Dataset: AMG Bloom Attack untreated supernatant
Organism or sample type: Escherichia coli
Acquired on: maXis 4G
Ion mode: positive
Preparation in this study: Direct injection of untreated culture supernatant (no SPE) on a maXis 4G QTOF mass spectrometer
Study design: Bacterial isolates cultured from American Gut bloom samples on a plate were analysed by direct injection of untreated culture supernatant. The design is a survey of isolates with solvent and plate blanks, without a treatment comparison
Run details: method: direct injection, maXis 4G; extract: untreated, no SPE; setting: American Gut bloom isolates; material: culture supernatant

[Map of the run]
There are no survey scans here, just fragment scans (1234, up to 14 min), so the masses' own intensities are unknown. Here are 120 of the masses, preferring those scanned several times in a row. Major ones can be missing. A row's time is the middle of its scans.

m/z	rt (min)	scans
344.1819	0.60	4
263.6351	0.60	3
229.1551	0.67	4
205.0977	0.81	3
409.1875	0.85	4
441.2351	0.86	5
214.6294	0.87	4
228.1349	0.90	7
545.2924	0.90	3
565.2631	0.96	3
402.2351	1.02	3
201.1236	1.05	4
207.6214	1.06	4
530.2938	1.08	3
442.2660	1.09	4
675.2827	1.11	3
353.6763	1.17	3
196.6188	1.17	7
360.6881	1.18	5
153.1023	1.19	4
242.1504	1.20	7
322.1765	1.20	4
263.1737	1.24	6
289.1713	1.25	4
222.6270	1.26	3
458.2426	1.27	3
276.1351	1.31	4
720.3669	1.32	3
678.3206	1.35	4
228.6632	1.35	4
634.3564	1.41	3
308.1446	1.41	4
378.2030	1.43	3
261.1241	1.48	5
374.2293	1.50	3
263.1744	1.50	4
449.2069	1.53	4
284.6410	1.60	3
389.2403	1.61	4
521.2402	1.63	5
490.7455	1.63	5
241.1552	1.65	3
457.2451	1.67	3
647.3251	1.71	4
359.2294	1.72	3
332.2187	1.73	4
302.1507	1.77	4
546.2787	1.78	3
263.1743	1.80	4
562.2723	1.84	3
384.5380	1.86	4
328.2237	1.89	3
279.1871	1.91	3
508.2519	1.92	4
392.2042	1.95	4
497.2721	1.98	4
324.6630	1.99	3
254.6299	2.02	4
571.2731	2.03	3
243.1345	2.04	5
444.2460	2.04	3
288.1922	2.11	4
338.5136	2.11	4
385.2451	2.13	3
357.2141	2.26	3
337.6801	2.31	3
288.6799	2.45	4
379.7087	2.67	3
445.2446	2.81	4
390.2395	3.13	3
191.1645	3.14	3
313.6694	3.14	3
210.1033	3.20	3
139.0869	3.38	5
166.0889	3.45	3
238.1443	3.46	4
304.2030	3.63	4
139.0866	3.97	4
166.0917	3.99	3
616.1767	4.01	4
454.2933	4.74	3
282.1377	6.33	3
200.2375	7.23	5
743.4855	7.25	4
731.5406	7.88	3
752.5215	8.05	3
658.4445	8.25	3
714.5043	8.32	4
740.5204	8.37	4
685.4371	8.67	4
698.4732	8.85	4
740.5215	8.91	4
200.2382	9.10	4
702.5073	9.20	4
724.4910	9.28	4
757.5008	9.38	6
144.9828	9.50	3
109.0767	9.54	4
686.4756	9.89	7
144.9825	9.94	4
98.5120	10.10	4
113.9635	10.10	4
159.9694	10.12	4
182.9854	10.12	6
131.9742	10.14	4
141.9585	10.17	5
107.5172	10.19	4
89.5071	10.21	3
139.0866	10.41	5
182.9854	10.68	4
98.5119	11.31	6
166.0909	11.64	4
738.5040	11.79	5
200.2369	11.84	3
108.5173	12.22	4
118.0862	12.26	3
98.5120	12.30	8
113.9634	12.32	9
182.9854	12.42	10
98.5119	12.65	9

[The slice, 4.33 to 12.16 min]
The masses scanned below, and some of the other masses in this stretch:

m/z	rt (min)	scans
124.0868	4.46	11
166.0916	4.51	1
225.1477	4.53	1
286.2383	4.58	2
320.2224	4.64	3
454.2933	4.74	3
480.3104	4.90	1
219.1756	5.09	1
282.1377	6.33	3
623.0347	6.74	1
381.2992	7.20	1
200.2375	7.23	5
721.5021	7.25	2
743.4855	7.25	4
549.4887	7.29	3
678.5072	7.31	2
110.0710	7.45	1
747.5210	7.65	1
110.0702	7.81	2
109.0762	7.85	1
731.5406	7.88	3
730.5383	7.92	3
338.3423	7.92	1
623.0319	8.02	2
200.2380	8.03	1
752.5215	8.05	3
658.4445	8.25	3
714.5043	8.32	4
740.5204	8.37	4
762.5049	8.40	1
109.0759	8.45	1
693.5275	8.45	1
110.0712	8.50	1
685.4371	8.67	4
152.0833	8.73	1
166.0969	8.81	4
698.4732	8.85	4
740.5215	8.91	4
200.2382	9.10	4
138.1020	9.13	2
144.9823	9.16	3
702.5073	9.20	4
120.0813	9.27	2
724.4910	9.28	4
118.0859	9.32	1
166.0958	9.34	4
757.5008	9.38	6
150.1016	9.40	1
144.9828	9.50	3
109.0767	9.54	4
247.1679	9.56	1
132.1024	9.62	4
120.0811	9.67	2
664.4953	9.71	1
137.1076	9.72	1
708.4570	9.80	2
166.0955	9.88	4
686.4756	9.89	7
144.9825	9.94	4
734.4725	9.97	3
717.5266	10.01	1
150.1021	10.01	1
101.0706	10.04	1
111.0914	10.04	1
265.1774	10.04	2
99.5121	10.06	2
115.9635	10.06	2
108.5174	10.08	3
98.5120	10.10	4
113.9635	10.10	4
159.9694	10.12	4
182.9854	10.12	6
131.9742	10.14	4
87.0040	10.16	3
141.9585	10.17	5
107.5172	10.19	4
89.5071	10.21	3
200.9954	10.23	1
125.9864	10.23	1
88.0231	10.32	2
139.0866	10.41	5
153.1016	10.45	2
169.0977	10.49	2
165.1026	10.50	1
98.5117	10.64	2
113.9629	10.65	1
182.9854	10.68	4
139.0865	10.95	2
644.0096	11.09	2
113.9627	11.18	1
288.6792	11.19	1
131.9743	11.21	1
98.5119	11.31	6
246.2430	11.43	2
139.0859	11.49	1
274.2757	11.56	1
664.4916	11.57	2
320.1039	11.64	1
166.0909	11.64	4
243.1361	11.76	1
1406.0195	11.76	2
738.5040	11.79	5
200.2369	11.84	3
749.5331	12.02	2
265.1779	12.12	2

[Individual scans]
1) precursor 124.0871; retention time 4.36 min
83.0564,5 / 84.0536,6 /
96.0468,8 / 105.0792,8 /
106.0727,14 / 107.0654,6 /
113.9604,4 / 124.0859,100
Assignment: Best ion formula, uncertain: C6H10N3+.

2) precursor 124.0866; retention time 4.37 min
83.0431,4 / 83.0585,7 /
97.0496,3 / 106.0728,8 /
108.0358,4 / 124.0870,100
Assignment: Composition C6H10N3+; not identified further. A better scan would help confirm this.

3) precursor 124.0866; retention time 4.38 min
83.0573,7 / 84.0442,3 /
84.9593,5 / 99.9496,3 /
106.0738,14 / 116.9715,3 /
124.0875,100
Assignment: Composition C6H10N3+; not identified further. A better scan would help confirm this.

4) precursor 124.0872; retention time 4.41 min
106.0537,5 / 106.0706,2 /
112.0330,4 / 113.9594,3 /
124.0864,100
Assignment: Composition C6H10N3+; not identified further. A better scan would help confirm this.

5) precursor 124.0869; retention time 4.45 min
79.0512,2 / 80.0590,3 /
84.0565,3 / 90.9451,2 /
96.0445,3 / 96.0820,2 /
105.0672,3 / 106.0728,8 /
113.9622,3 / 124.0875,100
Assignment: Best ion formula, uncertain: C6H10N3+. A better scan would help confirm this.

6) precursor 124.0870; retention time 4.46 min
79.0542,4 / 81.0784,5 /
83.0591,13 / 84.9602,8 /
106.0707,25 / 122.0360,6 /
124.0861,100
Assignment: Composition C6H10N3+; not identified further. A better scan would help confirm this.

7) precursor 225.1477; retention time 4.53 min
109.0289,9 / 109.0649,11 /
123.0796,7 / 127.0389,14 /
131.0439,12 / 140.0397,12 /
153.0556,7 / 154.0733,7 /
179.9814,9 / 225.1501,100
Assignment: Small ions: 109.0289 C6H5O2+.

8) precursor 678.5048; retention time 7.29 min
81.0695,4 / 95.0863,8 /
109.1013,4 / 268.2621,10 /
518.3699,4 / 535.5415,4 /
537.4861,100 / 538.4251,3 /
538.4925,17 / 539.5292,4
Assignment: [M+H]+ of PE 31:0, C36H72NO8P (rule-based lipid annotation).
Assigned peaks: m/z 95.0863 C7H11+; m/z 109.1013 C8H13+; m/z 268.2621 C17H34NO+; m/z 537.4861 C34H65O4+

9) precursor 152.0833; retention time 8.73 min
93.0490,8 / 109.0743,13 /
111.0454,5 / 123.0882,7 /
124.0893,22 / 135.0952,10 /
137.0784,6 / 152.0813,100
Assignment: Best ion formula, uncertain: C7H10N3O+. A better scan would help confirm this.

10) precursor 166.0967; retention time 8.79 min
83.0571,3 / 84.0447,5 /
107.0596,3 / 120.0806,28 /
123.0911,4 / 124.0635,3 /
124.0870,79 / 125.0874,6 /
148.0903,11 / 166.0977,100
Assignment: Ion C8H12N3O+, likely [M+H]+ of C8H11N3O; structure open. (p = 0.85).
Assigned peaks: m/z 84.0447 C4H6NO+ loss of C4H6N2; m/z 123.0911 C7H11N2+ loss of HNCO; m/z 124.0870 C6H10N3+ loss of C2H2O; m/z 166.0977 C8H12N3O+ precursor

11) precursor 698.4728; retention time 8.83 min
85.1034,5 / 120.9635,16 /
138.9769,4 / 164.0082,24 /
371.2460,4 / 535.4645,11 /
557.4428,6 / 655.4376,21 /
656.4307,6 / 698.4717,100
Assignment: Likely the lipid PE 31:1 (C36H70NO8P, [M+Na]+).

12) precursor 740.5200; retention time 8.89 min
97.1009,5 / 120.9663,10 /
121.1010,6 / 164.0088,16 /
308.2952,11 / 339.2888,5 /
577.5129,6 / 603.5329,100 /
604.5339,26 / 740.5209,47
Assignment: Likely the lipid PE 34:1 (C39H76NO8P, [M+Na]+). This ion alone may not settle the call. (p = 0.72).
Assigned peaks: m/z 97.1009 C7H13+; m/z 121.1010 C9H13+; m/z 164.0088 C2H8NNaO4P+; m/z 308.2952 C20H38NO+; m/z 603.5329 C37H72NaO4+; m/z 740.5209 C39H76NNaO8P+ precursor

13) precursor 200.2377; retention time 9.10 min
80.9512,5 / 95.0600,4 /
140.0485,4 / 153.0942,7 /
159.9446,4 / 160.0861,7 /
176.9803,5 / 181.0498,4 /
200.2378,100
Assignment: Composition C13H30N+; not identified further.

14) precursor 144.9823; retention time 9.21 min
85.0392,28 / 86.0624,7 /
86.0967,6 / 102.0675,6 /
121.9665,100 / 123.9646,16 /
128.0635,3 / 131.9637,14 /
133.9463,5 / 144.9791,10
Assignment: Likely inorganic or metal-containing ion. (p = 0.80)

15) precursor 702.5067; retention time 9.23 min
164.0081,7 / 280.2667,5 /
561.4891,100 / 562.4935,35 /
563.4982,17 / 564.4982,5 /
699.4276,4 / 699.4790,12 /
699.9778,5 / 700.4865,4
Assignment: [M+H]+ of PE 33:2, C38H72NO8P (rule-based lipid annotation). Sum composition; the individual chains are not resolved.
Assigned peaks: m/z 561.4891 C36H65O4+

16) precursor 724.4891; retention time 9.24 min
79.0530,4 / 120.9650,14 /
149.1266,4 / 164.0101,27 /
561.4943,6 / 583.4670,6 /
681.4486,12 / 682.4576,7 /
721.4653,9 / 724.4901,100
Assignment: Elutes with scan 15, and the two masses fit one molecule, C38H72NO8P, as [M+H]+ there and [M+Na]+ here. So this ion is probably C38H72NNaO8P+.
Assigned peaks: m/z 583.4670 C36H64NaO4+; m/z 681.4486 C36H67NaO8P+ loss of C2H5N; m/z 724.4901 C38H72NNaO8P+ precursor

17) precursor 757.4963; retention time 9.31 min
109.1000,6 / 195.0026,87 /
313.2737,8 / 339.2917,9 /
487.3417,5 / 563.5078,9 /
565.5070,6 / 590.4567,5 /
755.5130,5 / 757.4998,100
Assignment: Best ion formula, uncertain: C39H75NaO10P+.
Assigned peaks: m/z 109.1000 C8H13+; m/z 195.0026 C3H9NaO6P+; m/z 313.2737 C19H37O3+; m/z 757.4998 C39H75NaO10P+ precursor

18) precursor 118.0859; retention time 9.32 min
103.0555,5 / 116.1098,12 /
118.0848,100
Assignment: Best ion formula, uncertain: C5H12NO2+. A better scan would help confirm this.

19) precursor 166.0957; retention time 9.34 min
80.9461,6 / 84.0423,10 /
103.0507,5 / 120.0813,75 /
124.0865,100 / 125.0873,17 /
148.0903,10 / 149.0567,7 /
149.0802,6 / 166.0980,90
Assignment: Small ions: 124.0865 C6H10N3+.

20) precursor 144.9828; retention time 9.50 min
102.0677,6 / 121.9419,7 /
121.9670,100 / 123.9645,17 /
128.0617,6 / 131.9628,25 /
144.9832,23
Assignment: Likely inorganic or metal-containing ion. (p = 0.80)

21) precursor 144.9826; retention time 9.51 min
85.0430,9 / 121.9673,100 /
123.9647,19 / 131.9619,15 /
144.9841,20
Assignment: Likely inorganic or metal-containing ion. (p = 0.80)

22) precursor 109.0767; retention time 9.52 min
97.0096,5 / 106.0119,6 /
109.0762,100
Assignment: Composition C6H9N2+; not identified further. A better scan would help confirm this.

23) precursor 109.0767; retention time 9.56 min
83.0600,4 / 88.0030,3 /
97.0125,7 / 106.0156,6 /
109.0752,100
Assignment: Best ion formula, uncertain: C6H9N2+.

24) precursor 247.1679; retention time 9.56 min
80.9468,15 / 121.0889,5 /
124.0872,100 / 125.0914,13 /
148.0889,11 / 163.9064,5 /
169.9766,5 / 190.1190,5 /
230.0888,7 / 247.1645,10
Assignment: Best ion formula, uncertain: C12H19N6+. A better scan would help confirm this. (p = 0.90).
Assigned peaks: m/z 124.0872 C6H10N3+; m/z 247.1645 C12H19N6+ precursor

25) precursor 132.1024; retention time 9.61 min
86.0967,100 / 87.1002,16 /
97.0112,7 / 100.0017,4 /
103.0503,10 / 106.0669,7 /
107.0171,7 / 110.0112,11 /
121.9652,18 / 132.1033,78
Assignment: Tentatively Leucine, CC(C)CC(N)C(=O)O or a related isomer (C6H13NO2, [M+H]+). (p = 0.67). Class: Carboxylic acids and derivatives. A better scan would help confirm this.
Assigned peaks: m/z 86.0967 C5H12N+ loss of CH2O2; m/z 132.1033 C6H14NO2+ precursor

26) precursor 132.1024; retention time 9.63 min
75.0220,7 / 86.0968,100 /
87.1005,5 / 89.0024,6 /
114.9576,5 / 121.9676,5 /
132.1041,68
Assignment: Mass differences fit CH2O2 to 86.0968. Small ions: 86.0968 C5H12N+. Often a marker: 86.0968 (leucine or isoleucine immonium); isomers are possible. Candidate ion formulas, none certain: C6H14NO2+, score 0.43.

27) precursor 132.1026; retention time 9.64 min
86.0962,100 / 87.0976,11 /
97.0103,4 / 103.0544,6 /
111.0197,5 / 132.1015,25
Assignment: Tentatively Leucine, CC(C)CC(N)C(=O)O or a related isomer (C6H13NO2, [M+H]+). (p = 0.64). Class: Carboxylic acids and derivatives.
Assigned peaks: m/z 86.0962 C5H12N+ loss of CH2O2; m/z 132.1015 C6H14NO2+ precursor

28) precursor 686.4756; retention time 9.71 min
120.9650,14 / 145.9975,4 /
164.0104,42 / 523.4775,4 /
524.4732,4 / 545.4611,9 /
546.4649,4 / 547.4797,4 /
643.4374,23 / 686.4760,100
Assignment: Likely the lipid PE 30:0 (C35H70NO8P, [M+Na]+).

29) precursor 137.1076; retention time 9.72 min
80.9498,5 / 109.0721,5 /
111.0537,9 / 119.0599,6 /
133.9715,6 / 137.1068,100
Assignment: Ion C8H13N2+, likely [M+H]+ of C8H12N2; structure open.

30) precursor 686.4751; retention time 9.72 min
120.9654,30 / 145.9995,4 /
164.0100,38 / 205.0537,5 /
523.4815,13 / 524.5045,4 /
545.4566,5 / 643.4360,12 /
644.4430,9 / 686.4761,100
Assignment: Likely the lipid PE 30:0 (C35H70NO8P, [M+Na]+). (p = 0.79).
Assigned peaks: m/z 145.9995 C4H5NO3P+; m/z 524.5045 C33H66NO3+; m/z 686.4761 C35H70NNaO8P+ precursor

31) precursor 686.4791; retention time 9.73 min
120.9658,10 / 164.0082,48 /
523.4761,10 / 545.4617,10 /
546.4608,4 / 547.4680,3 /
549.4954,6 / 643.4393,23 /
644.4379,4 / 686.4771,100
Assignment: Ion C35H70NNaO8P+, likely [M+Na]+ of C35H70NO8P; structure open.

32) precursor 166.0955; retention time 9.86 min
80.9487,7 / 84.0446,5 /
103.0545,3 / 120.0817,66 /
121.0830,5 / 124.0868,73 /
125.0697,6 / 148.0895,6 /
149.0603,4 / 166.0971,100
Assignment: Small ions: 84.0446 C4H6NO+.

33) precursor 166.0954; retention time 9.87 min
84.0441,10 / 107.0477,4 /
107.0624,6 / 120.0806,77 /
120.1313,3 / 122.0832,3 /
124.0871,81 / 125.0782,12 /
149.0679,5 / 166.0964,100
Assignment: Small ions: 120.0806 C8H10N+, 84.0441 C4H6NO+. Often a marker: 120.0806 (phenylalanine immonium); isomers are possible.

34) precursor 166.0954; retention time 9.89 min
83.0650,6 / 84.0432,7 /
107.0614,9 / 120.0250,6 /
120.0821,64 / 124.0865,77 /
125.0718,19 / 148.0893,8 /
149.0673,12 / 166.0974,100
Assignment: Mass differences fit NH3 to 149.0673. Small ions: 124.0865 C6H10N3+.

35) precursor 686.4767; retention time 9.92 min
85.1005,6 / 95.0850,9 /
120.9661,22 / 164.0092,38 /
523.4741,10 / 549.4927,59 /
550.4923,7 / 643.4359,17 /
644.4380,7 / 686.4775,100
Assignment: Composition C35H70NNaO8P+; not identified further.

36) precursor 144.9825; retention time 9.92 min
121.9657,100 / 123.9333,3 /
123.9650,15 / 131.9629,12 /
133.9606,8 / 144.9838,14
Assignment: Likely inorganic or metal-containing ion. (p = 0.80)

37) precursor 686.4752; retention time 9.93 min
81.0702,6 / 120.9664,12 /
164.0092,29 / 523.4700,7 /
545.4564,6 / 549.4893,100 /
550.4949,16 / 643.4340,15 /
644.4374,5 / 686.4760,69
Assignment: A weak lead: PE 30:0, C35H70NO8P, [M+Na]+. (p = 0.70).
Assigned peaks: m/z 81.0702 C6H9+; m/z 164.0092 C2H8NNaO4P+; m/z 643.4340 C33H65NaO8P+ loss of C2H5N; m/z 686.4760 C35H70NNaO8P+ precursor

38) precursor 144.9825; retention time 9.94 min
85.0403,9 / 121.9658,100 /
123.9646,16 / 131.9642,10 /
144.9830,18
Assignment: Likely inorganic or metal-containing ion. (p = 0.80)

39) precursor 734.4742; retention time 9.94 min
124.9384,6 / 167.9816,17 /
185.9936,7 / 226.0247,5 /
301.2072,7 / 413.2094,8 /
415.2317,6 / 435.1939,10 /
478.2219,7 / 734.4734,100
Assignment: Unknown.

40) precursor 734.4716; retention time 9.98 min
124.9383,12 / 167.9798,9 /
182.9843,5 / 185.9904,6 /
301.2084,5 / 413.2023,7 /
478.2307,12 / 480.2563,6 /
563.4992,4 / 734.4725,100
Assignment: No confident match or formula.

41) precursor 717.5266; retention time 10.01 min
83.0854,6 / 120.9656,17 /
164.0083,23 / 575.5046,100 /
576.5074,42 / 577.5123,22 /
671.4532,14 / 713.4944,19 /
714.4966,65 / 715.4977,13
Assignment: Likely the lipid PE 34:2 (C39H74NO8P, [M+H]+). The selected precursor is its M+1 isotope peak. (p = 0.80)

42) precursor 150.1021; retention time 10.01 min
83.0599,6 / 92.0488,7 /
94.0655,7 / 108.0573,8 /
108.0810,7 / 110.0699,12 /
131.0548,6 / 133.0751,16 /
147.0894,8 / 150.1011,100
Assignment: Best ion formula, uncertain: C8H12N3+. A better scan would help confirm this.

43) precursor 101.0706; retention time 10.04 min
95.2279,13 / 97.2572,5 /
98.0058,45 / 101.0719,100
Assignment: Best ion formula, uncertain: C4H9N2O+. A better scan would help confirm this.

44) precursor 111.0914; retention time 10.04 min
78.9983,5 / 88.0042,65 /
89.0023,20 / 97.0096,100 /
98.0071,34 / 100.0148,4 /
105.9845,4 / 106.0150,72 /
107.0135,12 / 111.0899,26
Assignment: Best ion formula, uncertain: C6H11N2+. A better scan would help confirm this. Some main peaks are unassigned, so the spectrum may be mixed.

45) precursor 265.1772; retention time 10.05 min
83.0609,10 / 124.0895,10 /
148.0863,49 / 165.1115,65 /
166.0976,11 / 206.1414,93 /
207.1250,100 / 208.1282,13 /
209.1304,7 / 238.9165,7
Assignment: Best ion formula, uncertain: C12H21N6O+. This ion alone may not settle the call.

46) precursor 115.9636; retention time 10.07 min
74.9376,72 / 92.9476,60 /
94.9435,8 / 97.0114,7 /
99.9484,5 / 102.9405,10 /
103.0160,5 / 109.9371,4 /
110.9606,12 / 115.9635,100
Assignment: Likely inorganic or metal-containing ion. (p = 0.80)

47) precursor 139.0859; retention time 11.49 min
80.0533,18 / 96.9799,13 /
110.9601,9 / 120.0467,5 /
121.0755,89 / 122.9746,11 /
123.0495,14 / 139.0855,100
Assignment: Ion C7H11N2O+, likely [M+H]+ of C7H10N2O; structure open. A better scan would help confirm this. (p = 0.75).
Structure candidates for C7H10N2O [M+H]+, most likely first: 2-(3-methylpyrazin-2-yl)ethanol, Cc1nccnc1CCO 0.24; 2-(6-methylpyrazin-2-yl)ethanol, Cc1cncc(CCO)n1 0.17; 2-(5-methylpyrazin-2-yl)ethanol, Cc1cnc(CCO)cn1 0.04; 3-(2-methyl-1H-imidazol-5-yl)prop-2-en-1-ol, Cc1ncc(C=CCO)[nH]1 0.03; something else 0.52
Assigned peaks: m/z 121.0755 C7H9N2+ loss of H2O; m/z 139.0855 C7H11N2O+ precursor

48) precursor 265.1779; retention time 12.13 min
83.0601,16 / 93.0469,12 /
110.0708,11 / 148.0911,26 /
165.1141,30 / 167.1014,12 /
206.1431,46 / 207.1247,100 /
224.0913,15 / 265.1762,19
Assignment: Small ions: 110.0708 C5H8N3+.

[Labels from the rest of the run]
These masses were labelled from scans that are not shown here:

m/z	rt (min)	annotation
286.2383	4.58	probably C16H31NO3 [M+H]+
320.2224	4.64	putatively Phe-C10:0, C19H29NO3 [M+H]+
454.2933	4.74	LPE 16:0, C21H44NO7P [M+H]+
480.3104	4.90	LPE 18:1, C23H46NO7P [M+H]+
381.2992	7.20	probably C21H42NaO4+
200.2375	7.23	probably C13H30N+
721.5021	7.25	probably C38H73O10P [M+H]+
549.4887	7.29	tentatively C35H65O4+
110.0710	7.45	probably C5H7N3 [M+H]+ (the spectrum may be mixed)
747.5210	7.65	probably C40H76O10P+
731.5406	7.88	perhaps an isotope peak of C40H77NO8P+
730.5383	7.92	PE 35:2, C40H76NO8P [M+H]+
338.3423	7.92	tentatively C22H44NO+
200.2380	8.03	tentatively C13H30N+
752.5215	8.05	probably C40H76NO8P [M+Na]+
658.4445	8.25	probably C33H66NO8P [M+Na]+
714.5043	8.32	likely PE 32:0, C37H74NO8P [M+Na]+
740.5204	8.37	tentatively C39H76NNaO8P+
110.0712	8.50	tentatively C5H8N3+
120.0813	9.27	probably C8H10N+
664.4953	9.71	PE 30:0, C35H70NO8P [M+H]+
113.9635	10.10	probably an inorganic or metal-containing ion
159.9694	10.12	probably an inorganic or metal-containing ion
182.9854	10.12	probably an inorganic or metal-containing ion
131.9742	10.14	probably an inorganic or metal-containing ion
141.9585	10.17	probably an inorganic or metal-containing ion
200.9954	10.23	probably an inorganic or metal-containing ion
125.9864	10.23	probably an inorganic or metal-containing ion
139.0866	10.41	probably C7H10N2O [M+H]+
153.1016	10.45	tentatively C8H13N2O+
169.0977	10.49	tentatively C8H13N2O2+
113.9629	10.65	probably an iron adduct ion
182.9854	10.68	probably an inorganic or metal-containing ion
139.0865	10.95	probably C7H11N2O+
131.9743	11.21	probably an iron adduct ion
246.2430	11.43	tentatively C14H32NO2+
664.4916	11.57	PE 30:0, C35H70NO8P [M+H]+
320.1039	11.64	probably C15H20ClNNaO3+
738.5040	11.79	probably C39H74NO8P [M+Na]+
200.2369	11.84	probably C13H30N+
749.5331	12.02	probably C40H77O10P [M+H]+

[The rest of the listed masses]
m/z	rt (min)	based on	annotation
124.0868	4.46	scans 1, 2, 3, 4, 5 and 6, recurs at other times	tentatively C6H10N3+ (perhaps background, or a peak's tail)
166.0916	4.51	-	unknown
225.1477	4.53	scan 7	unknown
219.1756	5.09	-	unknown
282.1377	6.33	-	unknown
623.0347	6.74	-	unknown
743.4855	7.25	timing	probably [M+Na]+ of the molecule that gives 721.5021 (C38H73O10P)
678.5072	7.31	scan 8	PE 31:0, C36H72NO8P [M+H]+
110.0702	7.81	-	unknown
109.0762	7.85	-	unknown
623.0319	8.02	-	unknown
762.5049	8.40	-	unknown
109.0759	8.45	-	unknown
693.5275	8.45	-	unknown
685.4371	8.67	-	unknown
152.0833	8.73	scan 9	tentatively C7H10N3O+
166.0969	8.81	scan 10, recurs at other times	probably C8H11N3O [M+H]+ (perhaps background, or a peak's tail)
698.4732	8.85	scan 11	likely PE 31:1, C36H70NO8P [M+Na]+
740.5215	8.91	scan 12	likely PE 34:1, C39H76NO8P [M+Na]+
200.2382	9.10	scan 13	probably C13H30N+
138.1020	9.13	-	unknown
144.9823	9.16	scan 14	probably an inorganic or metal-containing ion
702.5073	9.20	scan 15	PE 33:2, C38H72NO8P [M+H]+
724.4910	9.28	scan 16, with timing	probably [M+Na]+ of the molecule that gives 702.5073 (PE 33:2)
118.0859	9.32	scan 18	tentatively C5H12NO2+
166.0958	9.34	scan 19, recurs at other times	unknown (perhaps background, or a peak's tail)
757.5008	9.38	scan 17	tentatively C39H75NaO10P+
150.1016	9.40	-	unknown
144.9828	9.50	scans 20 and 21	probably an inorganic or metal-containing ion
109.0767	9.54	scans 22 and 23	probably C6H9N2+
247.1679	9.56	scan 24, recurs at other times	tentatively C12H19N6+ (perhaps background, or a peak's tail)
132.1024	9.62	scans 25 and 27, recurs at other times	tentatively Leucine or an isomer, C6H13NO2 [M+H]+ (perhaps background, or a peak's tail)
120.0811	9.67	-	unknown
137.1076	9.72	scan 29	probably C8H12N2 [M+H]+
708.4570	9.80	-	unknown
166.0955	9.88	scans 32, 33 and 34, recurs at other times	unknown (perhaps background, or a peak's tail)
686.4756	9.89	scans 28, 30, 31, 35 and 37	likely PE 30:0, C35H70NO8P [M+Na]+
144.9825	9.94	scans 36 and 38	probably an inorganic or metal-containing ion
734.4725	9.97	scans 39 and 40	unknown
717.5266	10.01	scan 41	perhaps an isotope peak of C39H75NO8P+
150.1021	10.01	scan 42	tentatively C8H12N3+
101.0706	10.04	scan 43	tentatively C4H9N2O+
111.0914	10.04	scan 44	tentatively C6H11N2+ (the spectrum may be mixed)
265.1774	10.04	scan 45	tentatively C12H21N6O+
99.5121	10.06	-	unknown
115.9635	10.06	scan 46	probably an inorganic or metal-containing ion
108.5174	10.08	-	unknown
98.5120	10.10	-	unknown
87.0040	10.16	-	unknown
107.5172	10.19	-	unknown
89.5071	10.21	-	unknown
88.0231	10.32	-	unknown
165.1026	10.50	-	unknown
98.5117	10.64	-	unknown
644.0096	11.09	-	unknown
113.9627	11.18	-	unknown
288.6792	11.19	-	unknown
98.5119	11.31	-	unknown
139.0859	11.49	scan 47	probably C7H10N2O [M+H]+
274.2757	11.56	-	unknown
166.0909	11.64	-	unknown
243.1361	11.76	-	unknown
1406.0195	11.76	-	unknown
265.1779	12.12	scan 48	unknown

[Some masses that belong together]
- At 7.25 min, 2 masses probably come from one molecule, C38H73O10P: 721.5021 [M+H]+ and 743.4855 [M+Na]+.
- At 9.20 min, 2 masses probably come from one molecule, PE 33:2 (C38H72NO8P): 702.5073 [M+H]+ and 724.4910 [M+Na]+.